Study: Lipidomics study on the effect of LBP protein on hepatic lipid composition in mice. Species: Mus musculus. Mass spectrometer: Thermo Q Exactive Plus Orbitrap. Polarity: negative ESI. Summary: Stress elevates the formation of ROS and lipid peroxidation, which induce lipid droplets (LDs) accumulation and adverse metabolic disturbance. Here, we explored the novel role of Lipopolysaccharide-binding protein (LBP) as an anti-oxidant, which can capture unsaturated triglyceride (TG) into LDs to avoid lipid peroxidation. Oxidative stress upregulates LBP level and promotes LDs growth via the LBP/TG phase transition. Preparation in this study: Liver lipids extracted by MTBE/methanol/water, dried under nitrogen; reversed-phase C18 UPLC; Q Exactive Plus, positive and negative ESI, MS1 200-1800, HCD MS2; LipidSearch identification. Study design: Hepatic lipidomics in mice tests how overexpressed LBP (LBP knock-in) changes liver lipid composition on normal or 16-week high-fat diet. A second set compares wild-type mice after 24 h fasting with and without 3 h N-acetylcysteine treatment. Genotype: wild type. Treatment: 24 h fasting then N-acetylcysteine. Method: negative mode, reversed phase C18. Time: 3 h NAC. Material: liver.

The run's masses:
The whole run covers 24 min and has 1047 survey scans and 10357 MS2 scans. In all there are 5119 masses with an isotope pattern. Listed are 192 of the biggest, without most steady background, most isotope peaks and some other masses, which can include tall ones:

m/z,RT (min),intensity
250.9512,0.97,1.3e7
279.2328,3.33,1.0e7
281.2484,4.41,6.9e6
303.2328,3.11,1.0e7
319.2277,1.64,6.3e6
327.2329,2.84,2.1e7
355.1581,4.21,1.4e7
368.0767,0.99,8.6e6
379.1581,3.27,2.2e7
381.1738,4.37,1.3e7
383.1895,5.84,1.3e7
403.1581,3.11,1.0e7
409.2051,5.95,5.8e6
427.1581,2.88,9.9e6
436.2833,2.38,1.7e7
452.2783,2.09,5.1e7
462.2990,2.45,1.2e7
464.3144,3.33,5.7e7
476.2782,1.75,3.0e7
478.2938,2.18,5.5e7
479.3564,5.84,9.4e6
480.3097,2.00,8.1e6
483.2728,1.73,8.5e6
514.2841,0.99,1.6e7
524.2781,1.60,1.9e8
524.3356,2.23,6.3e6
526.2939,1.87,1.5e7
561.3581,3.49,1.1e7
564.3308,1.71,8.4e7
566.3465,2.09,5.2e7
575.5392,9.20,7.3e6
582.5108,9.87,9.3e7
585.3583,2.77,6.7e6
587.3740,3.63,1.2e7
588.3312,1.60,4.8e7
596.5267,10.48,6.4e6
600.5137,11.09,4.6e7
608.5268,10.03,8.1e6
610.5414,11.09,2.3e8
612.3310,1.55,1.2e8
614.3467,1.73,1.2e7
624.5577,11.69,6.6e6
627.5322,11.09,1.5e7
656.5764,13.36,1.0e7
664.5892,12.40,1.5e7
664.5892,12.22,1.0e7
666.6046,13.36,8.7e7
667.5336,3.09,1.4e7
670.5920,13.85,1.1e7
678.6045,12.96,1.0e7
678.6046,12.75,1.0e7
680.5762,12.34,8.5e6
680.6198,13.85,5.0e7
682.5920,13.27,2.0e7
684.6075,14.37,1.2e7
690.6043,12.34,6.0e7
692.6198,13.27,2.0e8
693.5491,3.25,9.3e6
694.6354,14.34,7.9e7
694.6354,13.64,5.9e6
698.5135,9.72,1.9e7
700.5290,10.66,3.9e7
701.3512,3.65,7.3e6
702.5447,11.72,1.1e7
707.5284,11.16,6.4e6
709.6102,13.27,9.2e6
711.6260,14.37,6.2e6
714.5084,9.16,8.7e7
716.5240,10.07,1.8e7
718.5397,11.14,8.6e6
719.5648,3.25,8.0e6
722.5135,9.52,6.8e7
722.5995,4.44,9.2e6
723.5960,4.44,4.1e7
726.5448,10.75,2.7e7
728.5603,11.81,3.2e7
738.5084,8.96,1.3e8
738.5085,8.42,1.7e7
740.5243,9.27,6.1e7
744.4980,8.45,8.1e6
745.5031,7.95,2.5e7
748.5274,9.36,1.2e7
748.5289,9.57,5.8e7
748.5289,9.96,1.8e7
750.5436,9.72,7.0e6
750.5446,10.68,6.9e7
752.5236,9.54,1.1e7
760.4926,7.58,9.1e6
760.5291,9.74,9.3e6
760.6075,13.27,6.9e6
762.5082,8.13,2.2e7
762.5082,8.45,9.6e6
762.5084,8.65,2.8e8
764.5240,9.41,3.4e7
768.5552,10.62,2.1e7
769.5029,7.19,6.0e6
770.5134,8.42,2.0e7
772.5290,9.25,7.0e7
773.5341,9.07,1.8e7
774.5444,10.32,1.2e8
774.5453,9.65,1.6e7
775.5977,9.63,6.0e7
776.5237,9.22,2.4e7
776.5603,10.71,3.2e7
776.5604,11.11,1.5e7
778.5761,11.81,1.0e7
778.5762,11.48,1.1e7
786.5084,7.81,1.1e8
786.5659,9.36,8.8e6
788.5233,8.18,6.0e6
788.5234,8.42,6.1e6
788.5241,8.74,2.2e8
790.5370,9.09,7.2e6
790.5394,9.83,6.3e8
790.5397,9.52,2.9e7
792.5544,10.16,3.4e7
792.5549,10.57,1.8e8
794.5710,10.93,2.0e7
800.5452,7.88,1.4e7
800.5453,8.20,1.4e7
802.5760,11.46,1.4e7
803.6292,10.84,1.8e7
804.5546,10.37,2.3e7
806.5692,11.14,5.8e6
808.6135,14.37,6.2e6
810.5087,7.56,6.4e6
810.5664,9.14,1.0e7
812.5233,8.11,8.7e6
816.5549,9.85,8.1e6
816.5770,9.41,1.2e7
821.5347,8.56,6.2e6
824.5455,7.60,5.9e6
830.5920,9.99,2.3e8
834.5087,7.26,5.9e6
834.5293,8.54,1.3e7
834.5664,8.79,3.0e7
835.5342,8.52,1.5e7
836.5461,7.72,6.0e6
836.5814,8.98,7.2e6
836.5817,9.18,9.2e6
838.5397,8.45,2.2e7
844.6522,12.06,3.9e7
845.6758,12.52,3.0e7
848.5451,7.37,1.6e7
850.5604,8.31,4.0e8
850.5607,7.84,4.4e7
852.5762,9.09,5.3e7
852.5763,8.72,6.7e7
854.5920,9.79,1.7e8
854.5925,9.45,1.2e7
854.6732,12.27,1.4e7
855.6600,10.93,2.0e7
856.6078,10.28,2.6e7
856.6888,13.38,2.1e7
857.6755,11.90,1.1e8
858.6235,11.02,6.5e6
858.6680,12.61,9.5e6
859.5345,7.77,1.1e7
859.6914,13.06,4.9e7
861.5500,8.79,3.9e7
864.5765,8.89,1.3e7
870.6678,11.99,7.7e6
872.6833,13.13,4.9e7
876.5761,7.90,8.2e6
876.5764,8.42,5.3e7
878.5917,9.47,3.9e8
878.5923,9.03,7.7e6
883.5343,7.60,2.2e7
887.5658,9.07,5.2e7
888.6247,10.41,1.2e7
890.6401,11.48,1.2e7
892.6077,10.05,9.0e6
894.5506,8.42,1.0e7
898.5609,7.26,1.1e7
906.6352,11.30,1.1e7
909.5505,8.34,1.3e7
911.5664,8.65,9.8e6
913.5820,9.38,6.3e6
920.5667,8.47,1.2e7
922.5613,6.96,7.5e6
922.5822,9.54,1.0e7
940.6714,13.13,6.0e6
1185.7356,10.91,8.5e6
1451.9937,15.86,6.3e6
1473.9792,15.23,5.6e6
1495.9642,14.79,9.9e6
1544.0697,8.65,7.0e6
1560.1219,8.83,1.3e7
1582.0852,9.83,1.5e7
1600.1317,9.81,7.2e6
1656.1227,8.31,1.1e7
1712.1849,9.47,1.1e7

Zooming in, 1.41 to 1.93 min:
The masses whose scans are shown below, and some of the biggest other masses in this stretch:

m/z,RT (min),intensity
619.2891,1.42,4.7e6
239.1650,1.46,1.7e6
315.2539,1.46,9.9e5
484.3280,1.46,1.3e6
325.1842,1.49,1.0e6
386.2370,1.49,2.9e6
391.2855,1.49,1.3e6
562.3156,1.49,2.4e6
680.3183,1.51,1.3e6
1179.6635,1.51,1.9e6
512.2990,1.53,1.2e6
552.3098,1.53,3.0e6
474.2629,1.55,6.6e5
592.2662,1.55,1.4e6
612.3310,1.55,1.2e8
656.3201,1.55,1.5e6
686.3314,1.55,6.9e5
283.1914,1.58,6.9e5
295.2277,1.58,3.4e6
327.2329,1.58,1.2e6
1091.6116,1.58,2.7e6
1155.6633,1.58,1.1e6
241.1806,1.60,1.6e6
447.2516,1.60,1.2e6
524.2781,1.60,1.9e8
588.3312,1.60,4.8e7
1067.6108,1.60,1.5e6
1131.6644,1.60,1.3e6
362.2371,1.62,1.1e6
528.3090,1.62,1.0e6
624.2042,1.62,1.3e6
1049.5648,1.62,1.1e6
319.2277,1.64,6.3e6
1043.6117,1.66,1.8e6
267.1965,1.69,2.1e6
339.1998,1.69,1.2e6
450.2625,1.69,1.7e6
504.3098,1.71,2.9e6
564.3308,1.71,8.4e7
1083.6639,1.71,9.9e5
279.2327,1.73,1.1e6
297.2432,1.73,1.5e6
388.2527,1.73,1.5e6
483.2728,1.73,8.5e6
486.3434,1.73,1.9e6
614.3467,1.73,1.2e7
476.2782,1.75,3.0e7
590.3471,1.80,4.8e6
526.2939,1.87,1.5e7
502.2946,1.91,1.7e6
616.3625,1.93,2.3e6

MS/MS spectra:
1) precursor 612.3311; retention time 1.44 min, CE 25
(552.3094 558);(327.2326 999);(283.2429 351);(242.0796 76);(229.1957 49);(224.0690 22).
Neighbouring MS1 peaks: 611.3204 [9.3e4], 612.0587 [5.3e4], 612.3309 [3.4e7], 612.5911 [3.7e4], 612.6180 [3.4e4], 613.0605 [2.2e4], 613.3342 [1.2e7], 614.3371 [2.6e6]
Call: Fragments are those of a lysophosphatidylcholine. Mass fits LPC 22:6, C30H50NO7P, as [M+HCOO]-.
Annotated peaks: 229.1957 C17H25- | 242.0796 C7H17NO6P- | 283.2429 C21H31- | 327.2326 C22H31O2- | 552.3094 C29H47NO7P- loss of C2H4O2

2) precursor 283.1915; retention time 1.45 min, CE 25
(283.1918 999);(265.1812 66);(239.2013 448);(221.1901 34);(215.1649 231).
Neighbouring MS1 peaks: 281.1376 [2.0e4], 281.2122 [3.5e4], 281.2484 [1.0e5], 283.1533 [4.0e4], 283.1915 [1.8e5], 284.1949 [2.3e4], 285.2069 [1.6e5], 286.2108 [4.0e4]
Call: C16H27O4-; most likely C16H28O4 as [M-H]-. No structure assigned. Estimated probability 0.93.
Annotated peaks: 215.1649 C12H23O3- loss of C4H4O | 221.1901 C15H25O- loss of CH2O3 | 239.2013 C15H27O2- loss of CO2 | 265.1812 C16H25O3- loss of H2O | 283.1918 C16H27O4- precursor

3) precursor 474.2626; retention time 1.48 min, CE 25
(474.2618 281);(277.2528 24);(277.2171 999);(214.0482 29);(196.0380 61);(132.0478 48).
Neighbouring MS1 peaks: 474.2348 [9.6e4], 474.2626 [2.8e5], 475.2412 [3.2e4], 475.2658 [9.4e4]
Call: [M-H]- of LPE 18:3, C23H42NO7P (rule-based lipid annotation).
Annotated peaks: 196.0380 C5H11NO5P- | 277.2171 C18H29O2- | 474.2618 C23H41NO7P- precursor

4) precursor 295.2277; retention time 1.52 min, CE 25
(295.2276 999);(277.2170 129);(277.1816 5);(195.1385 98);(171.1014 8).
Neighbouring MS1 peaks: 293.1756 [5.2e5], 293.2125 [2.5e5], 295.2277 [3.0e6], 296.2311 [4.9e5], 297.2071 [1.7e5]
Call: The ion is C18H31O3-. Estimated probability 1.00. Class: Fatty Acyls. May be an in-source fragment.
Annotated peaks: 195.1385 C12H19O2- | 277.2170 C18H29O2- loss of H2O | 295.2276 C18H31O3- precursor

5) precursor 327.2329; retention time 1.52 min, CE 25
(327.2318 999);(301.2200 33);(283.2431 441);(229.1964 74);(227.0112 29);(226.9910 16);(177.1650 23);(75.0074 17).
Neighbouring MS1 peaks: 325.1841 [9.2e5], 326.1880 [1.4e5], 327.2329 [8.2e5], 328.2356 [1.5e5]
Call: Comes out with scan 1, which has this ion among its fragments, so it may be a piece formed before the scan. Without that clue: The ion is C22H31O2-. Estimated probability 1.00. Class: Fatty Acyls. May be an in-source fragment.
Annotated peaks: 177.1650 C13H21- | 229.1964 C17H25- loss of C5H6O2 | 283.2431 C21H31- loss of CO2 | 327.2318 C22H31O2- precursor

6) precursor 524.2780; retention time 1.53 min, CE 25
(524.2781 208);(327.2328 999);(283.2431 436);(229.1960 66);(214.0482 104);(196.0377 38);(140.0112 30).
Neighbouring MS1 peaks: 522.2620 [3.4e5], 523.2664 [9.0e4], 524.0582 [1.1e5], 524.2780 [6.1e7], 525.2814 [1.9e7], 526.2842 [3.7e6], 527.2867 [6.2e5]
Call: Level 3: LPE 22:6 | C27H44NO7P | [M-H]-.
Annotated peaks: 214.0482 C5H13NO6P- | 229.1960 C17H25- | 283.2431 C21H31- | 327.2328 C22H31O2- | 524.2781 C27H43NO7P- precursor

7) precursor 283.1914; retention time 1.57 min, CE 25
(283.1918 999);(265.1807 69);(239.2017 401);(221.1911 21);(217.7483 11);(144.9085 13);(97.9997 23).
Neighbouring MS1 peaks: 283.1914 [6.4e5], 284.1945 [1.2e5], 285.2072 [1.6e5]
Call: C16H27O4-; most likely C16H28O4 as [M-H]-. No structure assigned. Estimated probability 0.89. Class: Fatty Acyls.
Annotated peaks: 221.1911 C15H25O- loss of CH2O3 | 239.2017 C15H27O2- loss of CO2 | 265.1807 C16H25O3- loss of H2O | 283.1918 C16H27O4- precursor

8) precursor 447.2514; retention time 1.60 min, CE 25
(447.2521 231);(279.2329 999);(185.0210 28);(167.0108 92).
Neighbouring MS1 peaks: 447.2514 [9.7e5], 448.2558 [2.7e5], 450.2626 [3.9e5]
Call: Tentatively CCCCCC=CCC=CCCCCCCCC(=O)OCC(O)COP(=O)(O)OC or a related isomer (C22H41O7P, [M-H]-). Estimated probability 0.56. Class: Glycerophospholipids.
Annotated peaks: 167.0108 C4H8O5P- | 279.2329 C18H31O2- | 447.2521 C22H40O7P- precursor

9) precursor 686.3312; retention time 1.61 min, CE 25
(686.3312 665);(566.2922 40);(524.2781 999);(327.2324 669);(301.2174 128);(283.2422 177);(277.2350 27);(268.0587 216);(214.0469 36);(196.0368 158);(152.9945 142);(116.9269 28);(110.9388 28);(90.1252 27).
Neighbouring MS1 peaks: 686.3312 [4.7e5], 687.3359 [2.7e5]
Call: Tentative composition C33H53NO12P-. Estimated probability 0.69.
Structure candidates for C33H54NO12P [M-H]-, most likely first: CCC=CCC=CCC=CCC=CCC=CCC=CCCC(=O)OCC(O)COP(=O)(O)OCCNCC1(O)OCC(O)C(O)C1O 32% | CCC=CCC=CCC=CCC=CCC=CCC=CCCC(=O)OC(CO)COP(=O)(O)OCCNCC1(O)OCC(O)C(O)C1O 27% | other 41%
Annotated peaks: 196.0368 C9H8O5-• | 268.0587 C8H15NO7P- | 283.2422 C21H31- | 301.2174 C20H29O2- | 327.2324 C22H31O2- | 524.2781 C27H43NO7P- | 686.3312 C33H53NO12P- precursor

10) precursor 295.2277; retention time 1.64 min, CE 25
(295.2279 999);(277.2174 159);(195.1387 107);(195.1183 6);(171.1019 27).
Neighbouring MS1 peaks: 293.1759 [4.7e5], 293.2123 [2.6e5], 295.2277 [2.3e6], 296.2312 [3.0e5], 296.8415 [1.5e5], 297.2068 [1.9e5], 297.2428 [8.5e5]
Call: The ion is C18H31O3-. Estimated probability 1.00. Class: Fatty Acyls.
Annotated peaks: 171.1019 C9H15O3- | 195.1387 C12H19O2- | 277.2174 C18H29O2- loss of H2O | 295.2279 C18H31O3- precursor

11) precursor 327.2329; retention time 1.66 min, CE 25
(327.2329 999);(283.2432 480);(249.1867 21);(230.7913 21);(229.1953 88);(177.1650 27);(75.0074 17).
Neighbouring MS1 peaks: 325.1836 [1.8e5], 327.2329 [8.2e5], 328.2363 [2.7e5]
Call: This mass peaks at the same time as that of scan 1, whose fragments include this mass, so it may be a piece formed before the scan. Without that clue: The ion is C22H31O2-. Estimated probability 1.00. Class: Fatty Acyls. May be an in-source fragment.
Annotated peaks: 177.1650 C13H21- | 229.1953 C17H25- loss of C5H6O2 | 249.1867 C16H25O2- loss of C6H6 | 283.2432 C21H31- loss of CO2 | 327.2329 C22H31O2- precursor

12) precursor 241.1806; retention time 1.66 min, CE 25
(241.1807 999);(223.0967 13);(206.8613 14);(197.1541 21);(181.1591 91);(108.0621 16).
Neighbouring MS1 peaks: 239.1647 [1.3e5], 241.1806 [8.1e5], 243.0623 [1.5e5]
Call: Neutral losses: C2H4O2 to 181.1591. Formula candidates: C14H25O3- 0.37. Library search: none.

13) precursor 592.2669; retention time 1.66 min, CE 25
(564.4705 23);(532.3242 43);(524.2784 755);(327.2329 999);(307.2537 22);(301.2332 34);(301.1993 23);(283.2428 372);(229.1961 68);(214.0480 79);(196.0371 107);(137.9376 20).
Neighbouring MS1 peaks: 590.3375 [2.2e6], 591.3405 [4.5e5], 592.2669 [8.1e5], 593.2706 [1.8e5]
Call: Appears at about the same time as scan 6, and the two masses fit one molecule, C27H44NO7P, as [M-H]- there and [M-H+HCOONa]- here. A weak lead: LPE 22:6, C27H44NO7P, [M-H+HCOONa]-. Another ion of the same compound would help confirm this. Estimated probability 0.62.
Annotated peaks: 229.1961 C17H25- | 283.2428 C21H31- | 327.2329 C22H31O2- | 524.2784 C27H43NO7P- loss of CHNaO2

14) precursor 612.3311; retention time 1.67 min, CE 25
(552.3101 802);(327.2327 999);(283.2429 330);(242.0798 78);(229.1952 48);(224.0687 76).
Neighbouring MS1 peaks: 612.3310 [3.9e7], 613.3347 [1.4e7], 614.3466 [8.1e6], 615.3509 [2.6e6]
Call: [M+HCOO]- of LPC 22:6, C30H50NO7P (rule-based lipid annotation).
Annotated peaks: 224.0687 C7H15NO5P- | 229.1952 C17H25- | 242.0798 C7H17NO6P- | 283.2429 C21H31- | 327.2327 C22H31O2- | 552.3101 C29H47NO7P- loss of C2H4O2

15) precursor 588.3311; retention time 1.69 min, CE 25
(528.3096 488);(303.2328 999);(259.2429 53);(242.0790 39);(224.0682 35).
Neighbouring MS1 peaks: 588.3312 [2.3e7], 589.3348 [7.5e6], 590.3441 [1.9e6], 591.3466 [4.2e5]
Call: LPC 20:4, C28H50NO7P, [M+HCOO]-; lysophosphatidylcholine by its class-specific fragments.
Annotated peaks: 259.2429 C19H31- | 303.2328 C20H31O2- | 528.3096 C27H47NO7P- loss of C2H4O2

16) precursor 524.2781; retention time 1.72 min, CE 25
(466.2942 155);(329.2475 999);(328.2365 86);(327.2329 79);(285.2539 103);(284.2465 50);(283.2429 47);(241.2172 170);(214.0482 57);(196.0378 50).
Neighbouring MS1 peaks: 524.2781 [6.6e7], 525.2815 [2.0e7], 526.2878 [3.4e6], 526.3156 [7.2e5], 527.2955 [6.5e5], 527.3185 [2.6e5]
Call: C27H43NO7P-; most likely C27H44NO7P as [M-H]-. No structure assigned. Estimated probability 0.93. Class: Glycerophospholipids. A better scan would help confirm this.
Annotated peaks: 196.0378 C5H11NO5P- | 214.0482 C5H13NO6P- | 241.2172 C15H29O2- | 283.2429 C21H31- | 327.2329 C22H31O2- | 329.2475 C22H33O2-

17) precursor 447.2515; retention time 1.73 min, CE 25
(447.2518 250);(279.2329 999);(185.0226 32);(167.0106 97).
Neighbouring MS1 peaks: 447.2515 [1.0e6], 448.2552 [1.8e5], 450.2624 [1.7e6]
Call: Tentatively CCCCCC=CCC=CCCCCCCCC(=O)OCC(O)COP(=O)(O)OC or a related isomer (C22H41O7P, [M-H]-). Estimated probability 0.56. Class: Glycerophospholipids.
Annotated peaks: 167.0106 C4H8O5P- | 279.2329 C18H31O2- | 447.2518 C22H40O7P- precursor

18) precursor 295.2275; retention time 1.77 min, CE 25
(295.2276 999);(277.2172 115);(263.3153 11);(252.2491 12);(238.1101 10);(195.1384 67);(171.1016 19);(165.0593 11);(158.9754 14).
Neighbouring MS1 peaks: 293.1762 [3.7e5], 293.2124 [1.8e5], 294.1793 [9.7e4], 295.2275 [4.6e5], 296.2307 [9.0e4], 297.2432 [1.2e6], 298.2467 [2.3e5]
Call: The ion is C18H31O3-. May be an in-source fragment. Estimated probability 0.98.
Annotated peaks: 171.1016 C9H15O3- | 195.1384 C12H19O2- | 277.2172 C18H29O2- loss of H2O | 295.2276 C18H31O3- precursor

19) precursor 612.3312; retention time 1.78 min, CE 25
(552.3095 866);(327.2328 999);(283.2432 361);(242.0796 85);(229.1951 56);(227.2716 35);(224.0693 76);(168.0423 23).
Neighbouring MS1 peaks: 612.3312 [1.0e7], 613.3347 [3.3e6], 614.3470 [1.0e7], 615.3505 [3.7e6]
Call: Lipid: LPC 22:6 (C30H50NO7P, [M+HCOO]-). Double-bond position and branching are not determined.
Annotated peaks: 224.0693 C7H15NO5P- | 229.1951 C17H25- | 242.0796 C7H17NO6P- | 283.2432 C21H31- | 327.2328 C22H31O2- | 552.3095 C29H47NO7P- loss of C2H4O2

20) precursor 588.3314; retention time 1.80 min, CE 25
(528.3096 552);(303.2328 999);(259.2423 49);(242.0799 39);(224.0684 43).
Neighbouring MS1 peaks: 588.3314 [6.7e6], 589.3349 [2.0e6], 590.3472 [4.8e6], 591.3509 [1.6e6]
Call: [M+HCOO]- of LPC 20:4, C28H50NO7P (rule-based lipid annotation).
Annotated peaks: 224.0684 C7H15NO5P- | 259.2423 C19H31- | 303.2328 C20H31O2- | 528.3096 C27H47NO7P- loss of C2H4O2

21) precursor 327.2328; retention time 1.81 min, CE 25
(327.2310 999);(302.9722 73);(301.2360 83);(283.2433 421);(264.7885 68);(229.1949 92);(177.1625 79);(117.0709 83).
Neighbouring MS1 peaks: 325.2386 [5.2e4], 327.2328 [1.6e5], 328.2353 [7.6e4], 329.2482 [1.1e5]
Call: This mass peaks at the same time as that of scan 1, which has this ion among its fragments, so it may be a piece formed before the scan. Going by this scan only: The ion is C22H31O2-. Estimated probability 0.99. Class: Fatty Acyls. May be an in-source fragment.
Annotated peaks: 117.0709 C9H9- | 283.2433 C21H31- loss of CO2 | 327.2310 C22H31O2- precursor

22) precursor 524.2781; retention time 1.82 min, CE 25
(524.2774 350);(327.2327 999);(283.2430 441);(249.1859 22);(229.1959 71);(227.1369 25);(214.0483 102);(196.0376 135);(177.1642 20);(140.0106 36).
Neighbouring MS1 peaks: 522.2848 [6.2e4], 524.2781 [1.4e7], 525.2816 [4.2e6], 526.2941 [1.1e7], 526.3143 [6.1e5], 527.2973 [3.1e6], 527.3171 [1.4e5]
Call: Level 3: LPE 22:6 | C27H44NO7P | [M-H]-.
Annotated peaks: 196.0376 C5H11NO5P- | 214.0483 C5H13NO6P- | 229.1959 C17H25- | 283.2430 C21H31- | 327.2327 C22H31O2- | 524.2774 C27H43NO7P- precursor

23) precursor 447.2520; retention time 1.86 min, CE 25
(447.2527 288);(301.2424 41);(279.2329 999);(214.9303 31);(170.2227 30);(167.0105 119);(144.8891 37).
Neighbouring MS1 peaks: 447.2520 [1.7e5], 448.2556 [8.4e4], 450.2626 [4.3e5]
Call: Tentatively CCCCCC=CCC=CCCCCCCCC(=O)OCC(O)COP(=O)(O)OC or a related isomer (C22H41O7P, [M-H]-). Estimated probability 0.59. Class: Glycerophospholipids.
Annotated peaks: 167.0105 C4H8O5P- | 279.2329 C18H31O2- | 447.2527 C22H40O7P- precursor

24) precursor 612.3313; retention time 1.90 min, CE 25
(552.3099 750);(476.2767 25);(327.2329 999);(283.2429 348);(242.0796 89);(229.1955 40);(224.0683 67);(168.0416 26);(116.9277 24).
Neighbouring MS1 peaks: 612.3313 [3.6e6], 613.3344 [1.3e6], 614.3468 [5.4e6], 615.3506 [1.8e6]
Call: [M+HCOO]- of LPC 22:6, C30H50NO7P (rule-based lipid annotation).
Annotated peaks: 224.0683 C7H15NO5P- | 229.1955 C17H25- | 242.0796 C7H17NO6P- | 283.2429 C21H31- | 327.2329 C22H31O2- | 552.3099 C29H47NO7P- loss of C2H4O2

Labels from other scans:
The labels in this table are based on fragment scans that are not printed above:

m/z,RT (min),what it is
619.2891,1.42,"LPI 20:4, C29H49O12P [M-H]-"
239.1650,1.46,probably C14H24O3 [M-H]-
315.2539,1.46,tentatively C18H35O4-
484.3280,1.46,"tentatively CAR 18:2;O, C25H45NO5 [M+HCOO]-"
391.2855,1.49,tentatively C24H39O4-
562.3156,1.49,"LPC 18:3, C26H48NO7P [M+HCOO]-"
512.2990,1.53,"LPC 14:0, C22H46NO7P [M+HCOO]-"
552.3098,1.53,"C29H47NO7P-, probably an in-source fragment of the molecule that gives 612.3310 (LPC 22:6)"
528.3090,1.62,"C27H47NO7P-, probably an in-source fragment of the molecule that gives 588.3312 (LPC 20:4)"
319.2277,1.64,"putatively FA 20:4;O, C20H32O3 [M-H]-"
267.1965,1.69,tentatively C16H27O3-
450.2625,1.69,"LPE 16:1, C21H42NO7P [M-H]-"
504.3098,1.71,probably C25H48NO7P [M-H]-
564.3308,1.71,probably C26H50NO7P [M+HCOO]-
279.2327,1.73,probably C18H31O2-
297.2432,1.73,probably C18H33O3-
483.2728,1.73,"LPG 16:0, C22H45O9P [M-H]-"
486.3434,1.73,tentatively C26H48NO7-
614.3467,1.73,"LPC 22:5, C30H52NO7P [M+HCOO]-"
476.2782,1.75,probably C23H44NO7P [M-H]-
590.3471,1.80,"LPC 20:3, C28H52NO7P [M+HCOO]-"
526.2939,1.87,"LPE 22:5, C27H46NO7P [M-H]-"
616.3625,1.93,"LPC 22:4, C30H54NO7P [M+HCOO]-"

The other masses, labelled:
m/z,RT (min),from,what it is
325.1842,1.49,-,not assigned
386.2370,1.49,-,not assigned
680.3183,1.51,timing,probably [M+HCOO+HCOONa]- of the molecule that gives 612.3310 (LPC 22:6)
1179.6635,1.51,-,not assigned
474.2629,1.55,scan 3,"LPE 18:3, C23H42NO7P [M-H]-"
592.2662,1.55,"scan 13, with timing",probably [M-H+HCOONa]- of the molecule that gives 524.2781 (LPE 22:6)
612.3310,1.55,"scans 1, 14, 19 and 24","LPC 22:6, C30H50NO7P [M+HCOO]-"
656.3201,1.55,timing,probably [M+HCOO+HCOONa]- of the molecule that gives 588.3312 (LPC 20:4)
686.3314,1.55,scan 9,tentatively C33H53NO12P-
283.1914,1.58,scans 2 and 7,probably C16H28O4 [M-H]-
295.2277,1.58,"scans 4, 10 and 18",C18H31O3-
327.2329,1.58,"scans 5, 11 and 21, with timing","C22H31O2-, probably an in-source fragment of the molecule that gives 524.2781 (LPE 22:6)"
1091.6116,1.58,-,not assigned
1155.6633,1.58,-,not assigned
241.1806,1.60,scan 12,not assigned
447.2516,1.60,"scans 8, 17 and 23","tentatively CCCCCC=CCC=CCCCCCCCC(=O)OCC(O)COP(=O)(O)OC or an isomer, C22H41O7P [M-H]-"
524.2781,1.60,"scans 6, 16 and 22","LPE 22:6, C27H44NO7P [M-H]-"
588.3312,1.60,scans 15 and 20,"LPC 20:4, C28H50NO7P [M+HCOO]-"
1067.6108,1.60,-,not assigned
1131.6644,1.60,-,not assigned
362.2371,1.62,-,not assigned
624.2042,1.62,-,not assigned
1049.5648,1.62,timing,probably [2M-H]- of the molecule that gives 524.2781 (LPE 22:6)
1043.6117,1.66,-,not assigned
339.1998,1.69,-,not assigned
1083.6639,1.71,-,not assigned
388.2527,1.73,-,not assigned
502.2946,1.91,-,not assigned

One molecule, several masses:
- At 1.55 min, 3 masses probably come from one molecule, LPC 22:6 (C30H50NO7P): 612.3310 [M+HCOO]-, 680.3183 [M+HCOO+HCOONa]- and 552.3098 fragment.
- At 1.60 min, 4 masses probably come from one molecule, LPE 22:6 (C27H44NO7P): 524.2781 [M-H]-, 592.2662 [M-H+HCOONa]-, 1049.5648 [2M-H]- and 327.2329 fragment.
- At 1.60 min, 3 masses probably come from one molecule, LPC 20:4 (C28H50NO7P): 588.3312 [M+HCOO]-, 656.3201 [M+HCOO+HCOONa]- and 528.3090 fragment.